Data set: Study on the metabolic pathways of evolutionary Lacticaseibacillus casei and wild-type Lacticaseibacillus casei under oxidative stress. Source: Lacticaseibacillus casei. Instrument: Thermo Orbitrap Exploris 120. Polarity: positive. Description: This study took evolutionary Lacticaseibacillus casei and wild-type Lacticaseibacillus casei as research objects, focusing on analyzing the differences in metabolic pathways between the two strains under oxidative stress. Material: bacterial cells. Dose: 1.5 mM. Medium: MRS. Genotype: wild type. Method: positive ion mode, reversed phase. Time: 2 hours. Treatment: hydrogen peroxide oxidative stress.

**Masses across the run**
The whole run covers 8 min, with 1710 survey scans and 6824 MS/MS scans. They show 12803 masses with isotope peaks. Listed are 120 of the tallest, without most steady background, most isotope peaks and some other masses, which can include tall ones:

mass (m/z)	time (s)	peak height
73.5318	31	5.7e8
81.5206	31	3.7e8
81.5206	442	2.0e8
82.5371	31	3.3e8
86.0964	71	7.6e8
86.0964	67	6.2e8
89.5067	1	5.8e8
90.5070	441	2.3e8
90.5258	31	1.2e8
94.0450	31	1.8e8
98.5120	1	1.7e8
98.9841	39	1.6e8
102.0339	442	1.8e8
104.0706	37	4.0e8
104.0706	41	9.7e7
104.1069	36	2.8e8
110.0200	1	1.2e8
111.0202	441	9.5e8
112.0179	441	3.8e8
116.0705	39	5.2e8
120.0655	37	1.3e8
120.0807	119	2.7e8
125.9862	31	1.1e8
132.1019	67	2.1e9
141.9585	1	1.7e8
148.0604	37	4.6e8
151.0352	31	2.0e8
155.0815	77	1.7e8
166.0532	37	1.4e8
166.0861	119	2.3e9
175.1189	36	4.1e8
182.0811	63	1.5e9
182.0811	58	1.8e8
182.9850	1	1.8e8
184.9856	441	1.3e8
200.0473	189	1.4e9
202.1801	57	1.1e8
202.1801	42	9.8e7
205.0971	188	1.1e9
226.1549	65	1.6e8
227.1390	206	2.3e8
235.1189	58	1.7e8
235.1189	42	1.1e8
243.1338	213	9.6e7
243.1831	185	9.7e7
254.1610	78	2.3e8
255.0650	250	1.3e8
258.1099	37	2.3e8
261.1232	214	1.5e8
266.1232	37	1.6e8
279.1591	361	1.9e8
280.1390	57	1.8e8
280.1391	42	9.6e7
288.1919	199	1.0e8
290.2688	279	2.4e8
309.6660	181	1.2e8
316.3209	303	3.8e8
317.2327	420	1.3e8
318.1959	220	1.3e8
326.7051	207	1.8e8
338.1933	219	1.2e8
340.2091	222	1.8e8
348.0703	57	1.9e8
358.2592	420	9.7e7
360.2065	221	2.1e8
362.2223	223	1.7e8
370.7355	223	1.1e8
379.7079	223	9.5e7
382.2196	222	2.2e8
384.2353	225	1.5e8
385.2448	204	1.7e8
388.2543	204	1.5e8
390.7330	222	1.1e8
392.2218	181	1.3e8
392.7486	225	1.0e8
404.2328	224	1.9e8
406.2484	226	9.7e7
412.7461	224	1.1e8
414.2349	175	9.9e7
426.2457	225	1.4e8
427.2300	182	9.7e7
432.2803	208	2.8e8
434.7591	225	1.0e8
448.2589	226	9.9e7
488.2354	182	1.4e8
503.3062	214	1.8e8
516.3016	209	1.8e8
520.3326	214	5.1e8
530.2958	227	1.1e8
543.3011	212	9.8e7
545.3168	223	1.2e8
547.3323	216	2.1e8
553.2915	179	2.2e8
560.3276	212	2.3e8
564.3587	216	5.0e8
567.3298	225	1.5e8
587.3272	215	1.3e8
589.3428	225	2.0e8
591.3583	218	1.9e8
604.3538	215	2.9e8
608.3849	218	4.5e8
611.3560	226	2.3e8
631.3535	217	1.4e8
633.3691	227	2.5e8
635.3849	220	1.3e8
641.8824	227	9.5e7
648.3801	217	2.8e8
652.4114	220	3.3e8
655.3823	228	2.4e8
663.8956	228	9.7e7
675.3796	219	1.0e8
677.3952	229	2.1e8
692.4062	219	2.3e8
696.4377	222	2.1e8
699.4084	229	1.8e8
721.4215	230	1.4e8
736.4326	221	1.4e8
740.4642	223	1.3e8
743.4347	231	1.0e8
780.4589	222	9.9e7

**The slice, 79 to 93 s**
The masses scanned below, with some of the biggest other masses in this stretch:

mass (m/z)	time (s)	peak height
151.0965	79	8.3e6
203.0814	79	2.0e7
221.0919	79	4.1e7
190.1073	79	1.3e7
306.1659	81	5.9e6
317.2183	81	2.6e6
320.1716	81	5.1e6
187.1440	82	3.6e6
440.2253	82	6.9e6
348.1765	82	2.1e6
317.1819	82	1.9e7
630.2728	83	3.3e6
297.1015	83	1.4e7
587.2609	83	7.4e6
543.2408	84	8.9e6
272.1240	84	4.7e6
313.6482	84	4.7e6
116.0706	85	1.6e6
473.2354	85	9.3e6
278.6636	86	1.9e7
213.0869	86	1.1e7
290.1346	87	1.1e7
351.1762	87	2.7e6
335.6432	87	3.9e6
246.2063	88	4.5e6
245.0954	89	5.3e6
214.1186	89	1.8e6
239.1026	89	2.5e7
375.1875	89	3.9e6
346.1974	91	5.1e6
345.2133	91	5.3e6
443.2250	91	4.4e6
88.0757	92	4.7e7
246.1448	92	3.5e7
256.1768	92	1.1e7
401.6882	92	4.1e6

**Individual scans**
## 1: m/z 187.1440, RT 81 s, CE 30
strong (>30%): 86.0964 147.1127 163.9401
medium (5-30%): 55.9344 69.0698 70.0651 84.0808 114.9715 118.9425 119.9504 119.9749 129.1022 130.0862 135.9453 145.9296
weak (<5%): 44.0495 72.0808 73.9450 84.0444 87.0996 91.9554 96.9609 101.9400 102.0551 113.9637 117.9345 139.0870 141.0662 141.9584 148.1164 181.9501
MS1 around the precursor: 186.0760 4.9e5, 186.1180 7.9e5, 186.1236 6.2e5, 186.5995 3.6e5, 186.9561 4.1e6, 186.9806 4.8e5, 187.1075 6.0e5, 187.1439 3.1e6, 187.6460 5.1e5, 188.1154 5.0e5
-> Composition C9H19N2O2+; not identified further. May be an in-source fragment.
Annotated peaks: 69.0698 = C5H9+; 70.0651 = C4H8N+; 72.0808 = C4H10N+; 84.0444 = C4H6NO+; 84.0808 = C5H10N+; 86.0964 = C5H12N+; 129.1022 = C6H13N2O+ (C3H6O lost); 130.0862 = C6H12NO2+ (C3H7N lost); 147.1127 = C6H15N2O2+ (C3H4 lost)

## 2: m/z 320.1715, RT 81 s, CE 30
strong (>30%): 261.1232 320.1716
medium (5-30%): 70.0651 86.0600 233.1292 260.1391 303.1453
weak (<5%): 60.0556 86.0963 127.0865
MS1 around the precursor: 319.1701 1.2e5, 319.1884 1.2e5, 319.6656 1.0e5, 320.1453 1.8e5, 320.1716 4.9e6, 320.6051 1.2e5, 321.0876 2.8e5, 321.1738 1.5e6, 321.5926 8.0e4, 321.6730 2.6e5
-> Composition C15H22N5O3+; not identified further.
Annotated peaks: 70.0651 = C4H8N+; 86.0600 = C4H8NO+; 233.1292 = C13H17N2O2+ (C2H5N3O lost); 260.1391 = C14H18N3O2+ (CH4N2O lost); 261.1232 = C14H17N2O3+ (CH5N3 lost); 303.1453 = C15H19N4O3+ (NH3 lost); 320.1716 = C15H22N5O3+ precursor

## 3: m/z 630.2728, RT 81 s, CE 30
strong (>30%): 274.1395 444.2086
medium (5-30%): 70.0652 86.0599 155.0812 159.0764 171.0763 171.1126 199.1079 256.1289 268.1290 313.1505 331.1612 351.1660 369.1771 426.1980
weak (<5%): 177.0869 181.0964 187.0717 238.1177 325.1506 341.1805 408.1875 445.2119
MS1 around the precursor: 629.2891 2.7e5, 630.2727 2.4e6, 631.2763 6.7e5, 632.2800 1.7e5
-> C25H40N7O12+; most likely C25H39N7O12 as [M+H]+. No structure assigned.
Candidates for C25H39N7O12 [M+H]+, with the chance of each: CC(O)C(NC(=O)C1CCCN1C(=O)CNC(=O)C1CC(O)CN1C(=O)C(CCC(=O)O)NC(=O)CN)C(=O)NCC(=O)O (in silico) (0.15); other (0.85)
Annotated peaks: 70.0652 = C4H8N+; 86.0599 = C4H8NO+; 155.0812 = C7H11N2O2+; 159.0764 = C6H11N2O3+; 171.0763 = C7H11N2O3+; 171.1126 = C8H15N2O2+; 177.0869 = C6H13N2O4+; 199.1079 = C9H15N2O3+; 256.1289 = C11H18N3O4+; 268.1290 = C12H18N3O4+; 274.1395 = C11H20N3O5+; 313.1505 = C13H21N4O5+; 331.1612 = C13H23N4O6+; 351.1660 = C16H23N4O5+; 369.1771 = C16H25N4O6+

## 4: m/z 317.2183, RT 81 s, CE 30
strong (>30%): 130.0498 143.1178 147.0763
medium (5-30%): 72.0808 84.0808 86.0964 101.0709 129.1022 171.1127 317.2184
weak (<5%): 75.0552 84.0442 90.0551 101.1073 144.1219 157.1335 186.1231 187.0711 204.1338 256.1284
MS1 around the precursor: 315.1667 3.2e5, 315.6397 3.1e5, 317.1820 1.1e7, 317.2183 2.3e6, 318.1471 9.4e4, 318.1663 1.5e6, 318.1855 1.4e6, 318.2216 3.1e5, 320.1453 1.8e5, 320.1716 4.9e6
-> C14H29N4O4+; most likely C14H28N4O4 as [M+H]+. No structure assigned.
Annotated peaks: 72.0808 = C4H10N+; 84.0442 = C4H6NO+; 84.0808 = C5H10N+; 86.0964 = C5H12N+; 101.0709 = C4H9N2O+; 129.1022 = C6H13N2O+; 130.0498 = C5H8NO3+; 143.1178 = C7H15N2O+; 147.0763 = C5H11N2O3+; 171.1127 = C8H15N2O2+; 317.2184 = C14H29N4O4+ precursor

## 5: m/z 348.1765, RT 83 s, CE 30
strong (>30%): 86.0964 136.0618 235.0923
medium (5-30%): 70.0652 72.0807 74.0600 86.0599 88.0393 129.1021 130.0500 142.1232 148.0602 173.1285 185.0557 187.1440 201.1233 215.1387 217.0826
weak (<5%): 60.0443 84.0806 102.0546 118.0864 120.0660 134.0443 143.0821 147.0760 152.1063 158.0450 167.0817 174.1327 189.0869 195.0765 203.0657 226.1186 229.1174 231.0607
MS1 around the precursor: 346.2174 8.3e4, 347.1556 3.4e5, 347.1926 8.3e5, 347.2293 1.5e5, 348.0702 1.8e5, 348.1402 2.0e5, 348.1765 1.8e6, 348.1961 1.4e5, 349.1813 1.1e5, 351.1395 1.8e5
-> C14H26N3O7+; most likely C14H25N3O7 as [M+H]+. No structure assigned. Likely class: Polypeptides.
Candidates for C14H25N3O7 [M+H]+, with the chance of each: Leu-Ser-Glu, CC(C)CC(N)C(=O)NC(CO)C(=O)NC(CCC(=O)O)C(=O)O (0.14); other (0.86)
Annotated peaks: 60.0443 = C2H6NO+; 70.0652 = C4H8N+; 72.0807 = C4H10N+; 74.0600 = C3H8NO+; 86.0599 = C4H8NO+; 86.0964 = C5H12N+; 88.0393 = C3H6NO2+; 118.0864 = C5H12NO2+; 129.1021 = C6H13N2O+; 130.0500 = C5H8NO3+; 142.1232 = C8H16NO+; 148.0602 = C5H10NO4+; 173.1285 = C8H17N2O2+; 185.0557 = C7H9N2O4+; 187.1440 = C9H19N2O2+; 201.1233 = C9H17N2O3+; 203.0657 = C7H11N2O5+; 215.1387 = C10H19N2O3+; 217.0826 = C8H13N2O5+; 231.0607 = C8H11N2O6+; 235.0923 = C8H15N2O6+

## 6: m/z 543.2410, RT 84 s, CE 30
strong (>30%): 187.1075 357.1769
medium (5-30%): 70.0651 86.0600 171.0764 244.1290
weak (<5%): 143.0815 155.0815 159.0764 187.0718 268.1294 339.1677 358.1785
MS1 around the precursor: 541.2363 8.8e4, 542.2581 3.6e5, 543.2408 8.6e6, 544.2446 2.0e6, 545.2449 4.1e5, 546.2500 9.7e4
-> C22H35N6O10+; most likely C22H34N6O10 as [M+H]+. No structure assigned.
Annotated peaks: 70.0651 = C4H8N+; 86.0600 = C4H8NO+; 171.0764 = C7H11N2O3+; 187.1075 = C8H15N2O3+; 244.1290 = C10H18N3O4+; 268.1294 = C12H18N3O4+; 357.1769 = C15H25N4O6+

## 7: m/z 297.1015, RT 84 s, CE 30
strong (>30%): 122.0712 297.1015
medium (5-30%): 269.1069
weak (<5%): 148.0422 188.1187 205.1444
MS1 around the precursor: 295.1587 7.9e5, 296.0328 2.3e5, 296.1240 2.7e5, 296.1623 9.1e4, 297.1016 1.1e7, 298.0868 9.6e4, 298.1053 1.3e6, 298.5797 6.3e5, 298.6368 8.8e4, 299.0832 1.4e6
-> Ion formula probably C12H17N4O3S+.
Annotated peaks: 122.0712 = C6H8N3+; 269.1069 = C11H17N4O2S+ (CO lost); 297.1015 = C12H17N4O3S+ precursor

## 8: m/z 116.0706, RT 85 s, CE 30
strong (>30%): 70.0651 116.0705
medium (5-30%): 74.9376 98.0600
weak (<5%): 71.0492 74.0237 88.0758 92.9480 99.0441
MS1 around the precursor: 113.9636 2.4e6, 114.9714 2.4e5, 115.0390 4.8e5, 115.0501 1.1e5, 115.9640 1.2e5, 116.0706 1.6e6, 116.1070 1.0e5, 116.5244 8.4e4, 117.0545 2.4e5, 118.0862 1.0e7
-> Composition C5H10NO2+; not identified further. Likely class: Carboxylic acids and derivatives.
Annotated peaks: 70.0651 = C4H8N+ (CH2O2 lost); 74.0237 = C2H4NO2+ (C3H6 lost); 98.0600 = C5H8NO+ (H2O lost); 116.0705 = C5H10NO2+ precursor

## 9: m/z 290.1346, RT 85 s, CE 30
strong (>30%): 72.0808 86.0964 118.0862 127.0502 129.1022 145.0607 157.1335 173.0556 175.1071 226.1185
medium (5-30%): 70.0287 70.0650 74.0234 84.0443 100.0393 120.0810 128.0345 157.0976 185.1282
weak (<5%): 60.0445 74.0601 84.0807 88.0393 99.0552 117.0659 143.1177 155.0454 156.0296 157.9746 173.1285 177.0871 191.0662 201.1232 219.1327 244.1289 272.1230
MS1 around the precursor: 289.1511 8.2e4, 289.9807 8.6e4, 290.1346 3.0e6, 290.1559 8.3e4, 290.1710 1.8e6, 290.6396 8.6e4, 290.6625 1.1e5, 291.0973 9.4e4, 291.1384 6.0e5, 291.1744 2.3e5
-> C11H20N3O6+; most likely C11H19N3O6 as [M+H]+. No structure assigned.
Candidates for C11H19N3O6 [M+H]+, with the chance of each: Asp-Gly-Val, CC(C)C(NC(=O)CNC(=O)C(N)CC(=O)O)C(=O)O (0.14); CC(C)C(NC(=O)CNC(=O)CC(N)C(=O)O)C(=O)O (in silico) (0.04); other (0.82)
Annotated peaks: 70.0287 = C3H4NO+; 70.0650 = C4H8N+; 72.0808 = C4H10N+; 74.0234 = C2H4NO2+; 84.0443 = C4H6NO+; 84.0807 = C5H10N+; 86.0964 = C5H12N+; 99.0552 = C4H7N2O+; 100.0393 = C4H6NO2+; 118.0862 = C5H12NO2+; 120.0810 = C8H10N+; 127.0502 = C5H7N2O2+; 128.0345 = C5H6NO3+; 129.1022 = C6H13N2O+; 145.0607 = C5H9N2O3+; 157.0976 = C7H13N2O2+; 157.1335 = C8H17N2O+; 173.0556 = C6H9N2O4+; 175.1071 = C7H15N2O3+; 185.1282 = C9H17N2O2+; 201.1232 = C9H17N2O3+ (C2H3NO3 lost); 226.1185 = C10H16N3O3+ (CH2O2 + H2O lost); 244.1289 = C10H18N3O4+ (CH2O2 lost)

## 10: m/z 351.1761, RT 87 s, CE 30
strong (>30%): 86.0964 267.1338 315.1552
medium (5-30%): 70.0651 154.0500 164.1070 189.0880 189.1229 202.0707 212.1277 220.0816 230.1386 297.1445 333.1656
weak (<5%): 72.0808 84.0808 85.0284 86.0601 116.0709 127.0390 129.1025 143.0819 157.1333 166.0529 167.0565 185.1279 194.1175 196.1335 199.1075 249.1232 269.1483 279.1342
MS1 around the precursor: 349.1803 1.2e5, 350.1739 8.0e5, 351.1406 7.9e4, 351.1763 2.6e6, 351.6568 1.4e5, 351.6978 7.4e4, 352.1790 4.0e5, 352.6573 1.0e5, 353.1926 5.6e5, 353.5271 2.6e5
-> C14H27N2O8+; most likely C14H26N2O8 as [M+H]+. No structure assigned. Likely class: Carboxylic acids and derivatives.
Candidates for C14H26N2O8 [M+H]+, with the chance of each: CC(C)CC(NCC(=O)C(O)C(O)C(O)CO)C(=O)NCC(=O)O (in silico) (0.10); CC(C)CC(NC(C=O)C(O)C(O)C(O)CO)C(=O)NCC(=O)O (in silico) (0.03); other (0.87)
Annotated peaks: 70.0651 = C4H8N+; 72.0808 = C4H10N+; 86.0964 = C5H12N+; 129.1025 = C6H13N2O+; 154.0500 = C7H8NO3+; 164.1070 = C10H14NO+; 189.1229 = C8H17N2O3+; 202.0707 = C8H12NO5+; 212.1277 = C11H18NO3+; 220.0816 = C8H14NO6+; 230.1386 = C11H20NO4+; 267.1338 = C13H19N2O4+; 279.1342 = C14H19N2O4+; 297.1445 = C14H21N2O5+ (3 H2O lost); 315.1552 = C14H23N2O6+ (2 H2O lost); 333.1656 = C14H25N2O7+ (H2O lost)

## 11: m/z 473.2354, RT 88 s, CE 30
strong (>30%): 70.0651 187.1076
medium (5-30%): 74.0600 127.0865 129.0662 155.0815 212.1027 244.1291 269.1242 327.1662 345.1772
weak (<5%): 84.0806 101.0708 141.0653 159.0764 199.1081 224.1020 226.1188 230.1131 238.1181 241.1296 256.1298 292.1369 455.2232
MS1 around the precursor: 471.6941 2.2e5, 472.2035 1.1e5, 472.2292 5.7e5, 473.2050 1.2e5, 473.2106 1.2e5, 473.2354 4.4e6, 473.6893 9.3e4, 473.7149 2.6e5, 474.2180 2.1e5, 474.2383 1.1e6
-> C19H33N6O8+; most likely C19H32N6O8 as [M+H]+. No structure assigned. Likely class: Polypeptides.
Annotated peaks: 70.0651 = C4H8N+; 74.0600 = C3H8NO+; 101.0708 = C4H9N2O+; 127.0865 = C6H11N2O+; 129.0662 = C5H9N2O2+; 155.0815 = C7H11N2O2+; 187.1076 = C8H15N2O3+; 212.1027 = C9H14N3O3+; 241.1296 = C10H17N4O3+; 244.1291 = C10H18N3O4+; 256.1298 = C11H18N3O4+; 269.1242 = C11H17N4O4+; 327.1662 = C14H23N4O5+; 345.1772 = C14H25N4O6+

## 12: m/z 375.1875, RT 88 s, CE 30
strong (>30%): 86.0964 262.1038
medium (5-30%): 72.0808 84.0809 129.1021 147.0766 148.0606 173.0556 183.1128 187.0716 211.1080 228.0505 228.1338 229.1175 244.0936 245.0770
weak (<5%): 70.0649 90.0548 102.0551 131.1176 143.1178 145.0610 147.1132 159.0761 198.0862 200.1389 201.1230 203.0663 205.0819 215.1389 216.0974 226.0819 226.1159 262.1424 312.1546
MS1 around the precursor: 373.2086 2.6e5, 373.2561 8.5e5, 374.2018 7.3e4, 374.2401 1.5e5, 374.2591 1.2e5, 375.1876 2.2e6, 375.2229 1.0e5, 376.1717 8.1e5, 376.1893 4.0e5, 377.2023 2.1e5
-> C15H27N4O7+; most likely C15H26N4O7 as [M+H]+. No structure assigned.
Annotated peaks: 70.0649 = C4H8N+; 72.0808 = C4H10N+; 84.0809 = C5H10N+; 86.0964 = C5H12N+; 129.1021 = C6H13N2O+; 143.1178 = C7H15N2O+; 147.0766 = C5H11N2O3+; 148.0606 = C5H10NO4+; 173.0556 = C6H9N2O4+; 183.1128 = C9H15N2O2+; 187.0716 = C7H11N2O4+; 201.1230 = C9H17N2O3+; 211.1080 = C10H15N2O3+; 215.1389 = C10H19N2O3+; 226.0819 = C9H12N3O4+; 228.0505 = C9H10NO6+; 228.1338 = C10H18N3O3+; 229.1175 = C10H17N2O4+; 244.0936 = C9H14N3O5+; 245.0770 = C9H13N2O6+; 262.1038 = C9H16N3O6+

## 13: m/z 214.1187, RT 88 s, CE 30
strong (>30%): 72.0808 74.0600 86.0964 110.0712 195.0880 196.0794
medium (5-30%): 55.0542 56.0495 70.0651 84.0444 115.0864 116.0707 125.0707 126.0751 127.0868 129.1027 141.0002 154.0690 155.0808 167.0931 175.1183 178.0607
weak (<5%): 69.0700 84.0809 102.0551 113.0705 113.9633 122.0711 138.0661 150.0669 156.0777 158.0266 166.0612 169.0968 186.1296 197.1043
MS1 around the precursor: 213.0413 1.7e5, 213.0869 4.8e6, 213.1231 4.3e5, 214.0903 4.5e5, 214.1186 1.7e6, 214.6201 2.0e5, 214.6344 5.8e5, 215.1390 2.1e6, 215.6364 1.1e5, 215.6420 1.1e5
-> Composition C9H16N3O3+; not identified further.
Annotated peaks: 55.0542 = C4H7+; 56.0495 = C3H6N+; 70.0651 = C4H8N+; 72.0808 = C4H10N+; 74.0600 = C3H8NO+; 84.0444 = C4H6NO+; 86.0964 = C5H12N+; 110.0712 = C5H8N3+; 115.0864 = C5H11N2O+ (C4H5NO2 lost); 116.0707 = C5H10NO2+ (C4H6N2O lost); 122.0711 = C6H8N3+ (C3H8O3 lost); 125.0707 = C6H9N2O+ (C3H7NO2 lost); 127.0868 = C6H11N2O+ (C3H5NO2 lost); 129.1027 = C6H13N2O+ (C3H3NO2 lost); 138.0661 = C6H8N3O+ (C3H8O2 lost); 155.0808 = C7H11N2O2+ (C2H5NO lost)

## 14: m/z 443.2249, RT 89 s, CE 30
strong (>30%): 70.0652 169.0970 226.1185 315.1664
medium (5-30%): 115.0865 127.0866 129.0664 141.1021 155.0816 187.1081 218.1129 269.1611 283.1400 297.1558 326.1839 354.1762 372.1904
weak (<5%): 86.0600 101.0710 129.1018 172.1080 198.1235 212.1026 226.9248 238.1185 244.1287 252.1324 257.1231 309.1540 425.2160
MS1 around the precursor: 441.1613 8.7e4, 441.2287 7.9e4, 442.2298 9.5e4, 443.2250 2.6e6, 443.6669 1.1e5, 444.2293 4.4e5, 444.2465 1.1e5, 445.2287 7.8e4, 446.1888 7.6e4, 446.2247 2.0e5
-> C18H31N6O7+; most likely C18H30N6O7 as [M+H]+. No structure assigned. Likely class: Polypeptides.
Candidates for C18H30N6O7 [M+H]+, with the chance of each: CC(N)C(=O)NCC(=O)N1CCCC1C(=O)NC(C)C(=O)NCC(=O)NC(C)C(=O)O (in silico) (0.13); other (0.87)
Annotated peaks: 70.0652 = C4H8N+; 115.0865 = C5H11N2O+; 127.0866 = C6H11N2O+; 129.0664 = C5H9N2O2+; 141.1021 = C7H13N2O+; 155.0816 = C7H11N2O2+; 169.0970 = C8H13N2O2+; 187.1081 = C8H15N2O3+; 218.1129 = C8H16N3O4+; 226.1185 = C10H16N3O3+; 244.1287 = C10H18N3O4+; 269.1611 = C12H21N4O3+; 283.1400 = C12H19N4O4+; 297.1558 = C13H21N4O4+; 315.1664 = C13H23N4O5+; 354.1762 = C15H24N5O5+ (C3H7NO2 lost); 372.1904 = C18H24N6O3+•

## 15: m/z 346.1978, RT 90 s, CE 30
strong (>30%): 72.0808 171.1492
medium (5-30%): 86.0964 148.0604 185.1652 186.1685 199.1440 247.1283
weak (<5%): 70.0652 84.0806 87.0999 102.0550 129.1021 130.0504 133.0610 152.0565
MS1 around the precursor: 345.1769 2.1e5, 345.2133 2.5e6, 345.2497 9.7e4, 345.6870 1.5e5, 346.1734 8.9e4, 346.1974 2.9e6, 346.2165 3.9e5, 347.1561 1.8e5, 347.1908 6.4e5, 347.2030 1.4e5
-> [M+H]+ of C15H27N3O6; a weak lead is Val-Val-Glu, CC(C)C(N)C(=O)NC(C(=O)NC(CCC(=O)O)C(=O)O)C(C)C or something close to it. Likely class: Polypeptides.
Annotated peaks: 72.0808 = C4H10N+; 86.0964 = C5H12N+; 129.1021 = C6H13N2O+; 148.0604 = C5H10NO4+; 171.1492 = C9H19N2O+; 185.1652 = C10H21N2O+; 199.1440 = C10H19N2O2+; 247.1283 = C10H19N2O5+ (C5H9NO lost)

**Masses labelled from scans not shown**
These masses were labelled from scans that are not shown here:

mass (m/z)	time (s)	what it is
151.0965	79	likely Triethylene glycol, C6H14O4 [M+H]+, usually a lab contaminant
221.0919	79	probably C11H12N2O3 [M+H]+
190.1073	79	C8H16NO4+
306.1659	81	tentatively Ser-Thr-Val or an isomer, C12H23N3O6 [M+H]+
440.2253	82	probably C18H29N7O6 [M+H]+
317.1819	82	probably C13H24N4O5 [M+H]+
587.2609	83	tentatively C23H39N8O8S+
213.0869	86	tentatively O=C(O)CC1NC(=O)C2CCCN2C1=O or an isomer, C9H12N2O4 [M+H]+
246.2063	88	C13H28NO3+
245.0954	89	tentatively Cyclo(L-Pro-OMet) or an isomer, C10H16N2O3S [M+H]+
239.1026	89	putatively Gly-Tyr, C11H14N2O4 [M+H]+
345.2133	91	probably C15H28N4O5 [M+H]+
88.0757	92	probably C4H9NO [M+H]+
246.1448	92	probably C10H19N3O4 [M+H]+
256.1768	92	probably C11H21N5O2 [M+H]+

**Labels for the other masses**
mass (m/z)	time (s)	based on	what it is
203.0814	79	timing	probably [M+H-H2O]+ of the molecule that gives 221.0919 (C11H12N2O3)
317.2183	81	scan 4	probably C14H28N4O4 [M+H]+
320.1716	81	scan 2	C15H22N5O3+
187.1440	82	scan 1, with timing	C9H19N2O2+, probably an in-source fragment of the molecule that gives 348.1765 (C14H25N3O7)
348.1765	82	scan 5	probably C14H25N3O7 [M+H]+
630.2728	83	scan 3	probably C25H39N7O12 [M+H]+
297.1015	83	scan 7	tentatively C12H17N4O3S+
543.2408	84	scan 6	probably C22H34N6O10 [M+H]+
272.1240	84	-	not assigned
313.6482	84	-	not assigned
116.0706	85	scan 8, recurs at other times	C5H10NO2+ (perhaps background, or a peak's tail)
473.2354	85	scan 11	probably C19H32N6O8 [M+H]+
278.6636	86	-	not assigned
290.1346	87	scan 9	probably C11H19N3O6 [M+H]+
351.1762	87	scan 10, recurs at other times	probably C14H26N2O8 [M+H]+ (perhaps background, or a peak's tail)
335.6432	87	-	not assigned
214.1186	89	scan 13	C9H16N3O3+
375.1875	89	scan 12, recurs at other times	probably C15H26N4O7 [M+H]+ (perhaps background, or a peak's tail)
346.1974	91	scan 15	tentatively Val-Val-Glu or an isomer, C15H27N3O6 [M+H]+
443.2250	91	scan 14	probably C18H30N6O7 [M+H]+
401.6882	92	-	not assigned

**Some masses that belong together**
- At 79 s, 2 masses probably come from one molecule, C11H12N2O3: 221.0919 [M+H]+ and 203.0814 [M+H-H2O]+.
- At 82 s, 2 masses probably come from one molecule, C14H25N3O7: 348.1765 [M+H]+ and 187.1440 fragment.